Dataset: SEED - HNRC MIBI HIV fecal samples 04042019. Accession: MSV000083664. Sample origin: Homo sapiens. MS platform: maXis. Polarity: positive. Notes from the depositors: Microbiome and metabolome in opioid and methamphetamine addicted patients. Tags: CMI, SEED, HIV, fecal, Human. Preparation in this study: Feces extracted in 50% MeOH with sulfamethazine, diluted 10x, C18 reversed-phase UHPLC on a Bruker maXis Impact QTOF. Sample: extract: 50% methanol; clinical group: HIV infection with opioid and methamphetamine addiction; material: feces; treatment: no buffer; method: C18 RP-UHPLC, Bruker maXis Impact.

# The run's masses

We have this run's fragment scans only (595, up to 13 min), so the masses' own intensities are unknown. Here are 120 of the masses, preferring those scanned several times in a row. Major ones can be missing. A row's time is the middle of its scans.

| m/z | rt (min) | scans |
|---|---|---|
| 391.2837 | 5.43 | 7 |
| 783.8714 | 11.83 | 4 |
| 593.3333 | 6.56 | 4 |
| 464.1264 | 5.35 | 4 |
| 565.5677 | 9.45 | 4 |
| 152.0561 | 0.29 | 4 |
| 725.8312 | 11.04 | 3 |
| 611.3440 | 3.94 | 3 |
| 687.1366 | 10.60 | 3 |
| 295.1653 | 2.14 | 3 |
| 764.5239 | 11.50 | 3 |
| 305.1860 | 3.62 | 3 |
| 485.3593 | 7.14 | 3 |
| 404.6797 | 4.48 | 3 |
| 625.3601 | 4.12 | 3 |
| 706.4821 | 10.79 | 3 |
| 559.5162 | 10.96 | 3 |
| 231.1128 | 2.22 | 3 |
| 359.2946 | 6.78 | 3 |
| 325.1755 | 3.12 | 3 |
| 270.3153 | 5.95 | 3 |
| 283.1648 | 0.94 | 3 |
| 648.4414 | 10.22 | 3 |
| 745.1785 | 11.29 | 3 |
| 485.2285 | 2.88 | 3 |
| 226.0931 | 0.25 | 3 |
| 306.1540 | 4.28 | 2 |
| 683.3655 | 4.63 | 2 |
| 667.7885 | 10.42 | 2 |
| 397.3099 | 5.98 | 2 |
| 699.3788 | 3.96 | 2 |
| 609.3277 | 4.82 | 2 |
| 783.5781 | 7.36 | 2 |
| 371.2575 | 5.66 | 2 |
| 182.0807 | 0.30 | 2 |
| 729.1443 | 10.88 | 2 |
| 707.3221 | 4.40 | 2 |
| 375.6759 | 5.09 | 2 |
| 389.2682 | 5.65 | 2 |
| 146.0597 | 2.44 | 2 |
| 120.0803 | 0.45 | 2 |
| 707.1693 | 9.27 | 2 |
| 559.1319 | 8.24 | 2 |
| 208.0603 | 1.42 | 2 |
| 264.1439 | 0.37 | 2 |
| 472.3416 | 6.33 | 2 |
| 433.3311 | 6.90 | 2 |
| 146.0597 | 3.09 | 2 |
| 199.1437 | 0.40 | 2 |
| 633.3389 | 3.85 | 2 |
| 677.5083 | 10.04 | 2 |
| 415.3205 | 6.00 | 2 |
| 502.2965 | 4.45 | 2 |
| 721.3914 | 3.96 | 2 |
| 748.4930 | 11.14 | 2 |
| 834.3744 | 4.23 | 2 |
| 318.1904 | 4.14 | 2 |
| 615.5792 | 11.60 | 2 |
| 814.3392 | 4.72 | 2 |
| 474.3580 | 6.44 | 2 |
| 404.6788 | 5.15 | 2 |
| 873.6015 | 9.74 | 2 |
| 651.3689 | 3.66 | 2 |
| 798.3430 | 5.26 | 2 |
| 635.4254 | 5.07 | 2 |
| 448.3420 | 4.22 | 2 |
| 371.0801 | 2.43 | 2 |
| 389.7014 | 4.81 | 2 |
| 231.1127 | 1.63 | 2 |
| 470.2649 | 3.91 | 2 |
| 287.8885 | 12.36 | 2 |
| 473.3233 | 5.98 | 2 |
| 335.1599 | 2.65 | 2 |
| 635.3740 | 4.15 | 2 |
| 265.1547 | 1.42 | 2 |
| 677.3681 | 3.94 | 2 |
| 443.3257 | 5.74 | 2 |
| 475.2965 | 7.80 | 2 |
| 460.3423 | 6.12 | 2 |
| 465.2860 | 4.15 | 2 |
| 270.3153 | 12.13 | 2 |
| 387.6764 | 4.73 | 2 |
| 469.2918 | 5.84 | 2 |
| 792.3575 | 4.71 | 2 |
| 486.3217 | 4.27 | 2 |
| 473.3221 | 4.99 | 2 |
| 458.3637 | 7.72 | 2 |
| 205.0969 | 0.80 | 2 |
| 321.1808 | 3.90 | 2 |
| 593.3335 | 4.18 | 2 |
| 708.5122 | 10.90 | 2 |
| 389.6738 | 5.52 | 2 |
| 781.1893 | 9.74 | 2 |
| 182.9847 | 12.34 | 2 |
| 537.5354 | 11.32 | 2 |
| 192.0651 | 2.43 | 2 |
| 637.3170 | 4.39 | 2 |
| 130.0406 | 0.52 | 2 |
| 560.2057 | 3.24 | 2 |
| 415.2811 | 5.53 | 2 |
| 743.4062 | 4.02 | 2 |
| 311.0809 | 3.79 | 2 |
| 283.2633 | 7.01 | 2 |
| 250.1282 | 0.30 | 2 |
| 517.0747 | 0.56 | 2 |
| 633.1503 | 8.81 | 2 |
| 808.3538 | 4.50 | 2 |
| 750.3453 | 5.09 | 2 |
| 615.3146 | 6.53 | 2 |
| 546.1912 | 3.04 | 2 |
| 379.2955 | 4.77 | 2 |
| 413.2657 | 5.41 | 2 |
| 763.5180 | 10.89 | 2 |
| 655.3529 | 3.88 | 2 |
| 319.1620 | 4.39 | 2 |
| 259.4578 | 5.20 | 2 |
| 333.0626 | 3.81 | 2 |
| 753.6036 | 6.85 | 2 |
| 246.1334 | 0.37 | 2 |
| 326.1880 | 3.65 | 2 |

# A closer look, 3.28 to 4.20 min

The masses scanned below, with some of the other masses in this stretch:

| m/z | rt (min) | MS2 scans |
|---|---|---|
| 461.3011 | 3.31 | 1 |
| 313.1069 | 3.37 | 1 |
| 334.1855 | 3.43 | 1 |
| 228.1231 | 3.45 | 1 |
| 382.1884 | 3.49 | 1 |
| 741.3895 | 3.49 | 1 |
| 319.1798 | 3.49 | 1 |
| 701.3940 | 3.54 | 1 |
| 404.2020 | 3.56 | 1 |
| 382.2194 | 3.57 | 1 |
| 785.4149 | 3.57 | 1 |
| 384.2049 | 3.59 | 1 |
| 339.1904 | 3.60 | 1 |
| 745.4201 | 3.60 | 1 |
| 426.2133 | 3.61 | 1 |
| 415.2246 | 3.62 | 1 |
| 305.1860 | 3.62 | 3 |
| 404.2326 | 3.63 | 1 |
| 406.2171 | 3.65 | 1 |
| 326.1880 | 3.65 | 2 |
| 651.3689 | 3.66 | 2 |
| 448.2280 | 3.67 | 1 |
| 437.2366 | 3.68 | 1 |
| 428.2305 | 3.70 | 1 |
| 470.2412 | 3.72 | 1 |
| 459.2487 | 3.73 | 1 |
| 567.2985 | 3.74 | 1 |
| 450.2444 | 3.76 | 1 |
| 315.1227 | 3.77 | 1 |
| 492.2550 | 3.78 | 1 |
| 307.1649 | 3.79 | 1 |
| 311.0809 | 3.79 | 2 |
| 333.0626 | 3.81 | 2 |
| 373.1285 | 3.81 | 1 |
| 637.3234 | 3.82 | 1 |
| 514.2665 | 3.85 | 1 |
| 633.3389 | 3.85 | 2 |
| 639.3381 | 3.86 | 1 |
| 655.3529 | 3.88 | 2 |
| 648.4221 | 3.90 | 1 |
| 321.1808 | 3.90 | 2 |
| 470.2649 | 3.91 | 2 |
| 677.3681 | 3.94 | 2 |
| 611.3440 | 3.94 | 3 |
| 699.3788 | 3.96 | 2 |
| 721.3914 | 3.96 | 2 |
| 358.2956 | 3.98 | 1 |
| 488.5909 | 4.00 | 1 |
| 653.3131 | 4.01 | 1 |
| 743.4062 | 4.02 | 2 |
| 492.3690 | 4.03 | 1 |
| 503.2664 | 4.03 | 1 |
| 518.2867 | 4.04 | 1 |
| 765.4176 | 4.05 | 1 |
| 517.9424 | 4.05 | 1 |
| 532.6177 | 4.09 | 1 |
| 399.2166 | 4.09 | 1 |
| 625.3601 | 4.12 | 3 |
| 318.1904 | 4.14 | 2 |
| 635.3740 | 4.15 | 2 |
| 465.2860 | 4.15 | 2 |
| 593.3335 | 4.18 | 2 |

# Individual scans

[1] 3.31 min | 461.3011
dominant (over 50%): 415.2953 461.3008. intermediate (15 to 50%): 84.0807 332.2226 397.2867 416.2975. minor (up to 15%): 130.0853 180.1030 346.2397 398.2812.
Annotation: Mass differences fit CH2O2 to 415.2953. Low-mass fragments fit 84.0807 C5H10N+. Possible markers: 84.0807 (lysine or pipecolate immonium).

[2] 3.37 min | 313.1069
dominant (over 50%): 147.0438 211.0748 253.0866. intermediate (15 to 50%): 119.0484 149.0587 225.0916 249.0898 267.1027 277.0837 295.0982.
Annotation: Likely formula C18H16O5 ([M+H]+, ion C18H17O5+). (p = 0.94).
Peak formulas, by exact mass:
  277.0837 C18H13O3+ loss of 2 H2O
  249.0898 C17H13O2+ loss of CH2O2 + H2O
  211.0748 C14H11O2+
  149.0587 C9H9O2+
  147.0438 C9H7O2+
  119.0484 C8H7O+
Possible structures for C18H16O5 [M+H]+ (probability):
  O=C1CCc2ccc(O)c(c2)Oc2cccc(c2)C2OC2CO1 7%
  Combretastatin D-1, O=C1CCc2ccc(O)c(c2)Oc2ccc(cc2)C2OC2CO1 3%
  something else 90%

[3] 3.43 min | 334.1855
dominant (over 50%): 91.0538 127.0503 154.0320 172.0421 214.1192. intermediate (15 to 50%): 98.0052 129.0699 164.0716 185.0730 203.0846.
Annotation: Low-mass fragments fit 129.0699 C10H9+, 91.0538 C7H7+. Possible markers: 91.0538 (benzyl or tropylium).

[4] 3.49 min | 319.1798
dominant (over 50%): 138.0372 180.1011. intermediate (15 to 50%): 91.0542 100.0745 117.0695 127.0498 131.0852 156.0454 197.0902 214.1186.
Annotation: Low-mass fragments fit 131.0852 C10H11+, 127.0498 C5H7N2O2+, 117.0695 C9H9+, 91.0542 C7H7+. Possible markers: 91.0542 (benzyl or tropylium). Candidate ion formulas, none certain: C13H27N4O3S+, score 0.18.

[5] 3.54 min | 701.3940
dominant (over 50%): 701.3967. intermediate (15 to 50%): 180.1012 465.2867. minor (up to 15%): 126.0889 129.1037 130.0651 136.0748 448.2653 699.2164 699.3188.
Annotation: Low-mass fragments fit 130.0651 C9H8N+. Possible markers: 130.0651 (indole methylene).

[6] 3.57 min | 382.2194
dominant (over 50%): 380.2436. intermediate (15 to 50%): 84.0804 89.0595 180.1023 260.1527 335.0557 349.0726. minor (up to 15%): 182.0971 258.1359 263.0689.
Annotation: Low-mass fragments fit 89.0595 C4H9O2+, 84.0804 C5H10N+. Possible markers: 89.0595 (polyethylene glycol unit), 84.0804 (lysine or pipecolate immonium).

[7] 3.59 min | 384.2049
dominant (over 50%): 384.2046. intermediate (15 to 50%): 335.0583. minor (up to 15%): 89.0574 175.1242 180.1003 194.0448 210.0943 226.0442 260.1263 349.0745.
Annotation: Ion formula probably C23H27N3NaO+. This scan alone may not settle the call.

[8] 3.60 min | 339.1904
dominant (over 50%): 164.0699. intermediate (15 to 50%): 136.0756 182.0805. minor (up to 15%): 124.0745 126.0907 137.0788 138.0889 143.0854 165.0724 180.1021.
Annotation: Ion formula probably C17H27N2O5+. This ion alone may not settle the call. (p = 0.50).
Peak formulas, by exact mass:
  182.0805 C9H12NO3+
  164.0699 C9H10NO2+
  136.0756 C8H10NO+

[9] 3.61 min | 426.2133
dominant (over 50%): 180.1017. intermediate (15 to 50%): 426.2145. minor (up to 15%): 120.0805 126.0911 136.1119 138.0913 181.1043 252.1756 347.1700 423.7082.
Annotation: Ion formula probably C22H28N5O4+. This scan alone may not settle the call. (p = 0.82).
Peak formulas, by exact mass:
  180.1017 C10H14NO2+

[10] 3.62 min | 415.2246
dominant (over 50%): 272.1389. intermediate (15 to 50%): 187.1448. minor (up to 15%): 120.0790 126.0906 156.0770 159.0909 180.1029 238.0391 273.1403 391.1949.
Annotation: Ion formula probably C23H31N2O5+. This scan alone may not settle the call. (p = 0.71).
Peak formulas, by exact mass:
  272.1389 C17H20O3+•
  159.0909 C10H11N2+
  126.0906 C7H12NO+
Possible structures for C23H30N2O5 [M+H]+ (probability):
  COc1cc(CCC(=O)NCCCCNC(=O)CCc2ccc(O)cc2)ccc1O (in silico) 12%
  something else 88%

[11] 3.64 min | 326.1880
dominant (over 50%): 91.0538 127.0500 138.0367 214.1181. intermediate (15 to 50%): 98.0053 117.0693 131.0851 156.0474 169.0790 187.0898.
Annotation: Low-mass fragments fit 131.0851 C10H11+, 127.0500 C5H7N2O2+, 117.0693 C9H9+, 91.0538 C7H7+. Possible markers: 91.0538 (benzyl or tropylium).

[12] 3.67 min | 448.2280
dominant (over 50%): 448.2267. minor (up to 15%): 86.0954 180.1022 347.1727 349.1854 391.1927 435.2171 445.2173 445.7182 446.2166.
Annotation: Low-mass fragments fit 86.0954 C5H12N+. Possible markers: 86.0954 (leucine or isoleucine immonium).

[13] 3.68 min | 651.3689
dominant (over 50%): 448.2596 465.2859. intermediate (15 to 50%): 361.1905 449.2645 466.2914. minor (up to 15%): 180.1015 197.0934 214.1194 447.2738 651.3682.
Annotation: Likely formula C35H50N6O4S ([M+H]+, ion C35H51N6O4S+). (p = 0.89). Class: Carboxylic acids and derivatives.
Peak formulas, by exact mass:
  651.3682 C35H51N6O4S+ precursor
  180.1015 C10H14NO2+
Possible structures for C35H50N6O4S [M+H]+ (probability):
  CC(CO)c1nc(CN(C)C(=O)NC(CCN2CCOCC2)C(=O)NC(CCC(N)Cc2ccccc2)Cc2ccccc2)cs1 27%
  CN(Cc1csc(C(C)(C)O)n1)C(=O)NC(CCN1CCOCC1)C(=O)NC(CCC(N)Cc1ccccc1)Cc1ccccc1 7%
  something else 66%

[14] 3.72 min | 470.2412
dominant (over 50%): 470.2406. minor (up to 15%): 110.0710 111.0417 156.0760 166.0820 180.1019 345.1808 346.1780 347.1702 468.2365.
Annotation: Low-mass fragments fit 156.0760 C6H10N3O2+.

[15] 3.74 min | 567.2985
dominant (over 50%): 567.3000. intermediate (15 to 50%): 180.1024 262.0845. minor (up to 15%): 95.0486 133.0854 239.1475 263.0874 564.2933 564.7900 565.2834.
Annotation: Low-mass fragments fit 133.0854 C6H13O3+. Possible markers: 133.0854 (polyethylene glycol unit).

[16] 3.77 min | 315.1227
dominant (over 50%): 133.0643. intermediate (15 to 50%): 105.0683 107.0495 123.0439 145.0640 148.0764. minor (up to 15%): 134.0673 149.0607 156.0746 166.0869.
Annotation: Likely formula C18H18O5 ([M+H]+, ion C18H19O5+). This scan alone may not settle the call. (p = 0.86).
Peak formulas, by exact mass:
  145.0640 C10H9O+
  133.0643 C9H9O+
  123.0439 C7H7O2+
  107.0495 C7H7O+

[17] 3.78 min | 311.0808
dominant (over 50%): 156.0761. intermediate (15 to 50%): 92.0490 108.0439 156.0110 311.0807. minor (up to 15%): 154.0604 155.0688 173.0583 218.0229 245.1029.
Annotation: [M+H]+ of C12H14N4O4S, probably Sulfadimethoxine, COc1cc(NS(=O)(=O)c2ccc(N)cc2)nc(OC)n1. (p = 0.79). Class: Benzene and substituted derivatives.
Peak formulas, by exact mass:
  311.0807 C12H15N4O4S+ precursor
  245.1029 C12H13N4O2+ loss of H2O2S
  218.0229 C6H8N3O4S+ from *S(=O)(=O)Nc1cc(OC)nc(OC)n1
  156.0761 C6H10N3O2+ from *Nc1cc(OC)nc(OC)n1
  156.0110 C6H6NO2S+ from *S(=O)(=O)c1ccc(N)cc1
  155.0688 C8H11O3+
  154.0604 C6H8N3O2+ from *Nc1cc(OC)nc(OC)n1
  108.0439 C6H6NO+
  92.0490 C6H6N+ from *c1ccc(N)cc1
Possible structures for C12H14N4O4S [M+H]+ (probability):
  Sulfadimethoxine, COc1cc(NS(=O)(=O)c2ccc(N)cc2)nc(OC)n1 79%
  sulphamoprine, COc1cc(OC)nc(NS(=O)(=O)c2ccc(N)cc2)n1 9%
  Sulfadoxine, COc1ncnc(NS(=O)(=O)c2ccc(N)cc2)c1OC 5%
  something else 7%

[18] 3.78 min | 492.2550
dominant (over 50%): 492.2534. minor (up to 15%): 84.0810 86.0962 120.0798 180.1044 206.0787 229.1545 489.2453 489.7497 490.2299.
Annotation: Low-mass fragments fit 120.0798 C8H10N+, 86.0962 C5H12N+, 84.0810 C5H10N+. Possible markers: 120.0798 (phenylalanine immonium), 86.0962 (leucine or isoleucine immonium), 84.0810 (lysine or pipecolate immonium).

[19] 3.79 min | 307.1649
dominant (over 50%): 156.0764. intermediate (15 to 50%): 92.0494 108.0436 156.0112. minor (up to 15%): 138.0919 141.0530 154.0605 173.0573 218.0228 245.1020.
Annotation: Ion formula C16H23N2O4+; adduct and structure open. This scan alone may not settle the call. Some main peaks are unassigned, so the spectrum may be mixed.

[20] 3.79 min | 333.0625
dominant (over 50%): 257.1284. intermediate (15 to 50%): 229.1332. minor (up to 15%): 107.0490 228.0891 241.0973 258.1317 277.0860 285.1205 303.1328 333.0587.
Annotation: Elutes with scan 17, and together they fit one molecule, C12H14N4O4S, as [M+H]+ there and [M+Na]+ here. That would make the ion C12H14N4NaO4S+.

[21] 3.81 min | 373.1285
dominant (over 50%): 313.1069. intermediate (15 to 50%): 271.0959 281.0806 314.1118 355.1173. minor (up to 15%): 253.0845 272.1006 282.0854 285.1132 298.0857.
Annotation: Likely formula C20H20O7 ([M+H]+, ion C20H21O7+). (p = 0.84).
Peak formulas, by exact mass:
  355.1173 C20H19O6+ loss of H2O
  313.1069 C18H17O5+ loss of C2H4O2
  281.0806 C17H13O4+ loss of C3H8O3
  271.0959 C16H15O4+
  253.0845 C16H13O3+

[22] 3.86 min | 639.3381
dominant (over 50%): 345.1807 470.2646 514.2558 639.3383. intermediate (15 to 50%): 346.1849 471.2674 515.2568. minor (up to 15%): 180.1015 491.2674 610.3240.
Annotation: Ion formula probably C34H47N4O8+. (p = 0.66).
Peak formulas, by exact mass:
  639.3383 C34H47N4O8+ precursor
  514.2558 C32H36NO5+
  491.2674 C33H35N2O2+
  345.1807 C19H25N2O4+
  180.1015 C10H14NO2+

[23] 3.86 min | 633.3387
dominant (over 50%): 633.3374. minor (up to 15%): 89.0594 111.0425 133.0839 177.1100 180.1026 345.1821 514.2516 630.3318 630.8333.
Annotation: Low-mass fragments fit 89.0594 C4H9O2+. Possible markers: 89.0594 (polyethylene glycol unit).

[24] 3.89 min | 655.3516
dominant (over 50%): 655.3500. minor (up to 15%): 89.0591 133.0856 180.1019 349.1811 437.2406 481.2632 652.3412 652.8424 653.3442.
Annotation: Ion formula probably C30H55O15+. This scan alone may not settle the call.

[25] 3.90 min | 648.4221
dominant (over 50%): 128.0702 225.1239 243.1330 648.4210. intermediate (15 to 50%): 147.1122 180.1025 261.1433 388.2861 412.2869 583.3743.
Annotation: Low-mass fragments fit 147.1122 C6H15N2O2+, 128.0702 C6H10NO2+.

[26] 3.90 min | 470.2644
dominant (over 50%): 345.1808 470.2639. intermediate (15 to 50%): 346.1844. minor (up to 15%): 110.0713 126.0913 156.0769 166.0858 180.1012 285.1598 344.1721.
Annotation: Ion formula probably C26H36N3O5+. Possibly formed in the source. (p = 0.90).
Peak formulas, by exact mass:
  470.2639 C26H36N3O5+ precursor
  345.1808 C19H25N2O4+
  180.1012 C10H14NO2+
  166.0858 C9H12NO2+
  156.0769 C6H10N3O2+
  126.0913 C7H12NO+
  110.0713 C5H8N3+

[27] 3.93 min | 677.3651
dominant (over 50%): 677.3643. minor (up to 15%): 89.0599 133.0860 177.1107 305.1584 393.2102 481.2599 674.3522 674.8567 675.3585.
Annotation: Low-mass fragments fit 133.0860 C6H13O3+, 89.0599 C4H9O2+. Possible markers: 133.0860 (polyethylene glycol unit), 89.0599 (polyethylene glycol unit).

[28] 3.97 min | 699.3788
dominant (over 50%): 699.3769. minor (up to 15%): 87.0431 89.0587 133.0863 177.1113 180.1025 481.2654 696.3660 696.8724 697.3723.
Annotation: Low-mass fragments fit 89.0587 C4H9O2+, 87.0431 C4H7O2+. Possible markers: 89.0587 (polyethylene glycol unit).

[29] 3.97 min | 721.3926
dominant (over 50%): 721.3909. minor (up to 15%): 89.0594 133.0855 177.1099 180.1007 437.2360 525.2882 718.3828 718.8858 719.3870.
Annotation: Ion formula probably C43H53N4O6+. This scan alone may not settle the call.

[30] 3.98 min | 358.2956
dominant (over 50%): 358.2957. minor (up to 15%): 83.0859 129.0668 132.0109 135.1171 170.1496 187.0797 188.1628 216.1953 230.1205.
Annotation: Ion formula probably C20H40NO4+.

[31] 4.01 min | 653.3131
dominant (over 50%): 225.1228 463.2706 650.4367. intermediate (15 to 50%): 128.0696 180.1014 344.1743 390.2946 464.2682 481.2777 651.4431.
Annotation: No annotation.

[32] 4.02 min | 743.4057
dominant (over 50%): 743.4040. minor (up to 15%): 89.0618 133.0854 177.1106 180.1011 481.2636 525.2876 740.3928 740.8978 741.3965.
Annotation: Low-mass fragments fit 133.0854 C6H13O3+. Possible markers: 133.0854 (polyethylene glycol unit).

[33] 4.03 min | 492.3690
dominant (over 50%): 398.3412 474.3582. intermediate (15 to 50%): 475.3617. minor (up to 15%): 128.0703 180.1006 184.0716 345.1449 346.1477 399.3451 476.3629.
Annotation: Ion formula probably C29H50NO5+. (p = 0.53).
Peak formulas, by exact mass:
  474.3582 C29H48NO4+ loss of H2O
  398.3412 C27H44NO+ loss of C2H6O4
  180.1006 C10H14NO2+
  128.0703 C6H10NO2+

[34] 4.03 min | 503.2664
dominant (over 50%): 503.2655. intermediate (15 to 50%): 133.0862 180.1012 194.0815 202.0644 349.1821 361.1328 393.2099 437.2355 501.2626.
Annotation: Low-mass fragments fit 133.0862 C6H13O3+. Possible markers: 133.0862 (polyethylene glycol unit).

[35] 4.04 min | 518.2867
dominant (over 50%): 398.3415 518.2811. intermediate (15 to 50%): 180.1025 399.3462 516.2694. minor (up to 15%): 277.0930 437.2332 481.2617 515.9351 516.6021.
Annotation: Ion formula probably C23H46NNaO8P+. This ion alone may not settle the call.

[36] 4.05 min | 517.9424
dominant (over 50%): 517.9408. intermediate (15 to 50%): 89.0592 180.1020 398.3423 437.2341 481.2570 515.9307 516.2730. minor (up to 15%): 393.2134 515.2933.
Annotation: Low-mass fragments fit 89.0592 C4H9O2+. Possible markers: 89.0592 (polyethylene glycol unit).

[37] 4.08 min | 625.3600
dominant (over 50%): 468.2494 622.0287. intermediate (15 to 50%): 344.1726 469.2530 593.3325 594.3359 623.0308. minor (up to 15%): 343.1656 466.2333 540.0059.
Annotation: Likely formula C34H48N4O7 ([M+H]+, ion C34H49N4O7+). (p = 0.93). Class: Tetrapyrroles and derivatives.
Peak formulas, by exact mass:
  593.3325 C33H45N4O6+ loss of CH4O
  344.1726 C22H22N3O+
  343.1656 C19H23N2O4+

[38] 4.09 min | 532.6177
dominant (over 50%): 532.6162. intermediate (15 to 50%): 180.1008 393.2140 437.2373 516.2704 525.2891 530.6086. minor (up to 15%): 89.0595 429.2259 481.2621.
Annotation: Low-mass fragments fit 89.0595 C4H9O2+. Possible markers: 89.0595 (polyethylene glycol unit).

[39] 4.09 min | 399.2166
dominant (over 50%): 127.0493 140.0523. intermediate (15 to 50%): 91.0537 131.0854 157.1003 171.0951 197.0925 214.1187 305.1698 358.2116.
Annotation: Low-mass fragments fit 157.1003 C12H13+, 131.0854 C10H11+, 127.0493 C5H7N2O2+, 91.0537 C7H7+. Possible markers: 91.0537 (benzyl or tropylium).

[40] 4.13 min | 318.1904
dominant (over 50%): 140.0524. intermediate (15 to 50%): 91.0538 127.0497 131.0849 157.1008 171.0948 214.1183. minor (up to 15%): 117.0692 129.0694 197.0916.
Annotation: Low-mass fragments fit 127.0497 C5H7N2O2+, 117.0692 C9H9+, 91.0538 C7H7+. Possible markers: 91.0538 (benzyl or tropylium).

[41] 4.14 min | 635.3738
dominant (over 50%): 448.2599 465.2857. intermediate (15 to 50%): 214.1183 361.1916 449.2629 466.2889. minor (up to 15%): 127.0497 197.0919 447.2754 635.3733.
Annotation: [M+H]+ of C35H50N6O3S, probably CC(C)c1nc(CN(C)C(=O)NC(CCN2CCOCC2)C(=O)NC(CCC(N)Cc2ccccc2)Cc2ccccc2)cs1. (p = 0.77). Class: Carboxylic acids and derivatives.
Peak formulas, by exact mass:
  635.3733 C35H51N6O3S+ precursor
  214.1183 C9H16N3O3+
  197.0919 C9H13N2O3+
  127.0497 C5H7N2O2+
Possible structures for C35H50N6O3S [M+H]+ (probability):
  CC(C)c1nc(CN(C)C(=O)NC(CCN2CCOCC2)C(=O)NC(CCC(N)Cc2ccccc2)Cc2ccccc2)cs1 77%
  something else 23%

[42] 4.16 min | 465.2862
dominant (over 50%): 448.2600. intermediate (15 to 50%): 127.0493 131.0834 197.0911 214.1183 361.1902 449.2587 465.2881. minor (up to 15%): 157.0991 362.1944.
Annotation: Ion formula C27H37N4O3+; adduct and structure open. (p = 0.92).
Peak formulas, by exact mass:
  465.2881 C27H37N4O3+ precursor
  448.2600 C27H34N3O3+ loss of NH3
  361.1902 C23H25N2O2+
  214.1183 C9H16N3O3+
  197.0911 C9H13N2O3+
  127.0493 C5H7N2O2+

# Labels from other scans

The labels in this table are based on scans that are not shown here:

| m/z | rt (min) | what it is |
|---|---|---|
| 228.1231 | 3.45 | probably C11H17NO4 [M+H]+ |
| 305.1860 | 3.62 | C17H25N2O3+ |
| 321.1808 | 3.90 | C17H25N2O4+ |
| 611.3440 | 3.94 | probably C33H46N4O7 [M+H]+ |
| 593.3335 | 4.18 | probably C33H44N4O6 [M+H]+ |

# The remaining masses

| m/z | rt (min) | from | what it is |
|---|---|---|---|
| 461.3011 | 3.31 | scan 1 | not assigned |
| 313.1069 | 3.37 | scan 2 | probably C18H16O5 [M+H]+ |
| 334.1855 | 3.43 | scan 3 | not assigned |
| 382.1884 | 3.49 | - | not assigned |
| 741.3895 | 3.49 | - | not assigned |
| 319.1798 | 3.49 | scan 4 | not assigned |
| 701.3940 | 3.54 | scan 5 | not assigned |
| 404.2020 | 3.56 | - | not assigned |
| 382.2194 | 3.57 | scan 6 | not assigned |
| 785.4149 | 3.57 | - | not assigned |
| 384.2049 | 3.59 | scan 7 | tentatively C23H27N3NaO+ |
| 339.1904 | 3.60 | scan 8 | tentatively C17H27N2O5+ |
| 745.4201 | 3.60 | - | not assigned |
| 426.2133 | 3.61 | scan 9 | tentatively C22H28N5O4+ |
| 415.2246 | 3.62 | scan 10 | tentatively C23H31N2O5+ |
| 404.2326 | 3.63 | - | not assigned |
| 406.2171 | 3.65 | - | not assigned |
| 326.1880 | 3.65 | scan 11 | not assigned |
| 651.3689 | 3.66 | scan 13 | probably C35H50N6O4S [M+H]+ |
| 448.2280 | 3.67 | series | likely an ethoxylated polymer, one of a series 44.026 Da apart in neutral mass |
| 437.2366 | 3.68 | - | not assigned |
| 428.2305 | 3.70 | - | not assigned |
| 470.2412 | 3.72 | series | likely an ethoxylated polymer, one of a series 44.026 Da apart in neutral mass |
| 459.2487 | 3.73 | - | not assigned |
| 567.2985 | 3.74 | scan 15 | not assigned |
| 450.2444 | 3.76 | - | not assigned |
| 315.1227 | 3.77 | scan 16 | probably C18H18O5 [M+H]+ |
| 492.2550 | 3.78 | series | likely an ethoxylated polymer, one of a series 44.026 Da apart in neutral mass |
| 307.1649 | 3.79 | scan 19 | probably C16H23N2O4+ (the spectrum may be mixed) |
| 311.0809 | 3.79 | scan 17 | likely Sulfadimethoxine, C12H14N4O4S [M+H]+, often an added standard |
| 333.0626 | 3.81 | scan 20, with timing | probably [M+Na]+ of the molecule that gives 311.0809 (likely Sulfadimethoxine), often an added standard |
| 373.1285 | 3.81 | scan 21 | probably C20H20O7 [M+H]+ |
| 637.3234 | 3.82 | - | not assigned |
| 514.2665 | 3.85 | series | likely an ethoxylated polymer, one of a series 44.026 Da apart in neutral mass |
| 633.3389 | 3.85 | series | likely an ethoxylated polymer, one of a series 44.026 Da apart in neutral mass |
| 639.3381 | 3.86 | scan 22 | tentatively C34H47N4O8+ |
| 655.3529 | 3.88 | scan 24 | tentatively C30H55O15+, in a PEG-type series, so probably a contaminant |
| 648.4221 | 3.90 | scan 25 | not assigned |
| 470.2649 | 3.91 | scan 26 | tentatively C26H36N3O5+ |
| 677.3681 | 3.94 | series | likely an ethoxylated polymer, one of a series 44.026 Da apart in neutral mass |
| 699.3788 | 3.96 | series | likely an ethoxylated polymer, one of a series 44.026 Da apart in neutral mass |
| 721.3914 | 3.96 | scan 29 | tentatively C43H53N4O6+ |
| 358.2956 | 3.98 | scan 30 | tentatively C20H40NO4+ |
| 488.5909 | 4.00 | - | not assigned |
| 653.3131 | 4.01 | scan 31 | not assigned |
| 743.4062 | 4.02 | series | likely an ethoxylated polymer, one of a series 44.026 Da apart in neutral mass |
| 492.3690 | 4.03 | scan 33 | tentatively C29H50NO5+ |
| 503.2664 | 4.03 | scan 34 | not assigned |
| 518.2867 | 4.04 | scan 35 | tentatively C23H46NNaO8P+ |
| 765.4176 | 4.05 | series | likely an ethoxylated polymer, one of a series 44.026 Da apart in neutral mass |
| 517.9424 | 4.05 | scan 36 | not assigned |
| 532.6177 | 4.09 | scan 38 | not assigned |
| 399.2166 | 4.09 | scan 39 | not assigned |
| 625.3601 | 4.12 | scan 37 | probably C34H48N4O7 [M+H]+ |
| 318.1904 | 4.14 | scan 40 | not assigned |
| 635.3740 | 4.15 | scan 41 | likely CC(C)c1nc(CN(C)C(=O)NC(CCN2CCOCC2)C(=O)NC(CCC(N)Cc2ccccc2)Cc2ccccc2)cs1, C35H50N6O3S [M+H]+ |
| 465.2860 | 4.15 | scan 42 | C27H37N4O3+ |

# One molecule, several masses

- At 3.79 min, 2 masses probably come from one molecule, likely Sulfadimethoxine (C12H14N4O4S), often an added standard: 311.0809 [M+H]+ and 333.0626 [M+Na]+.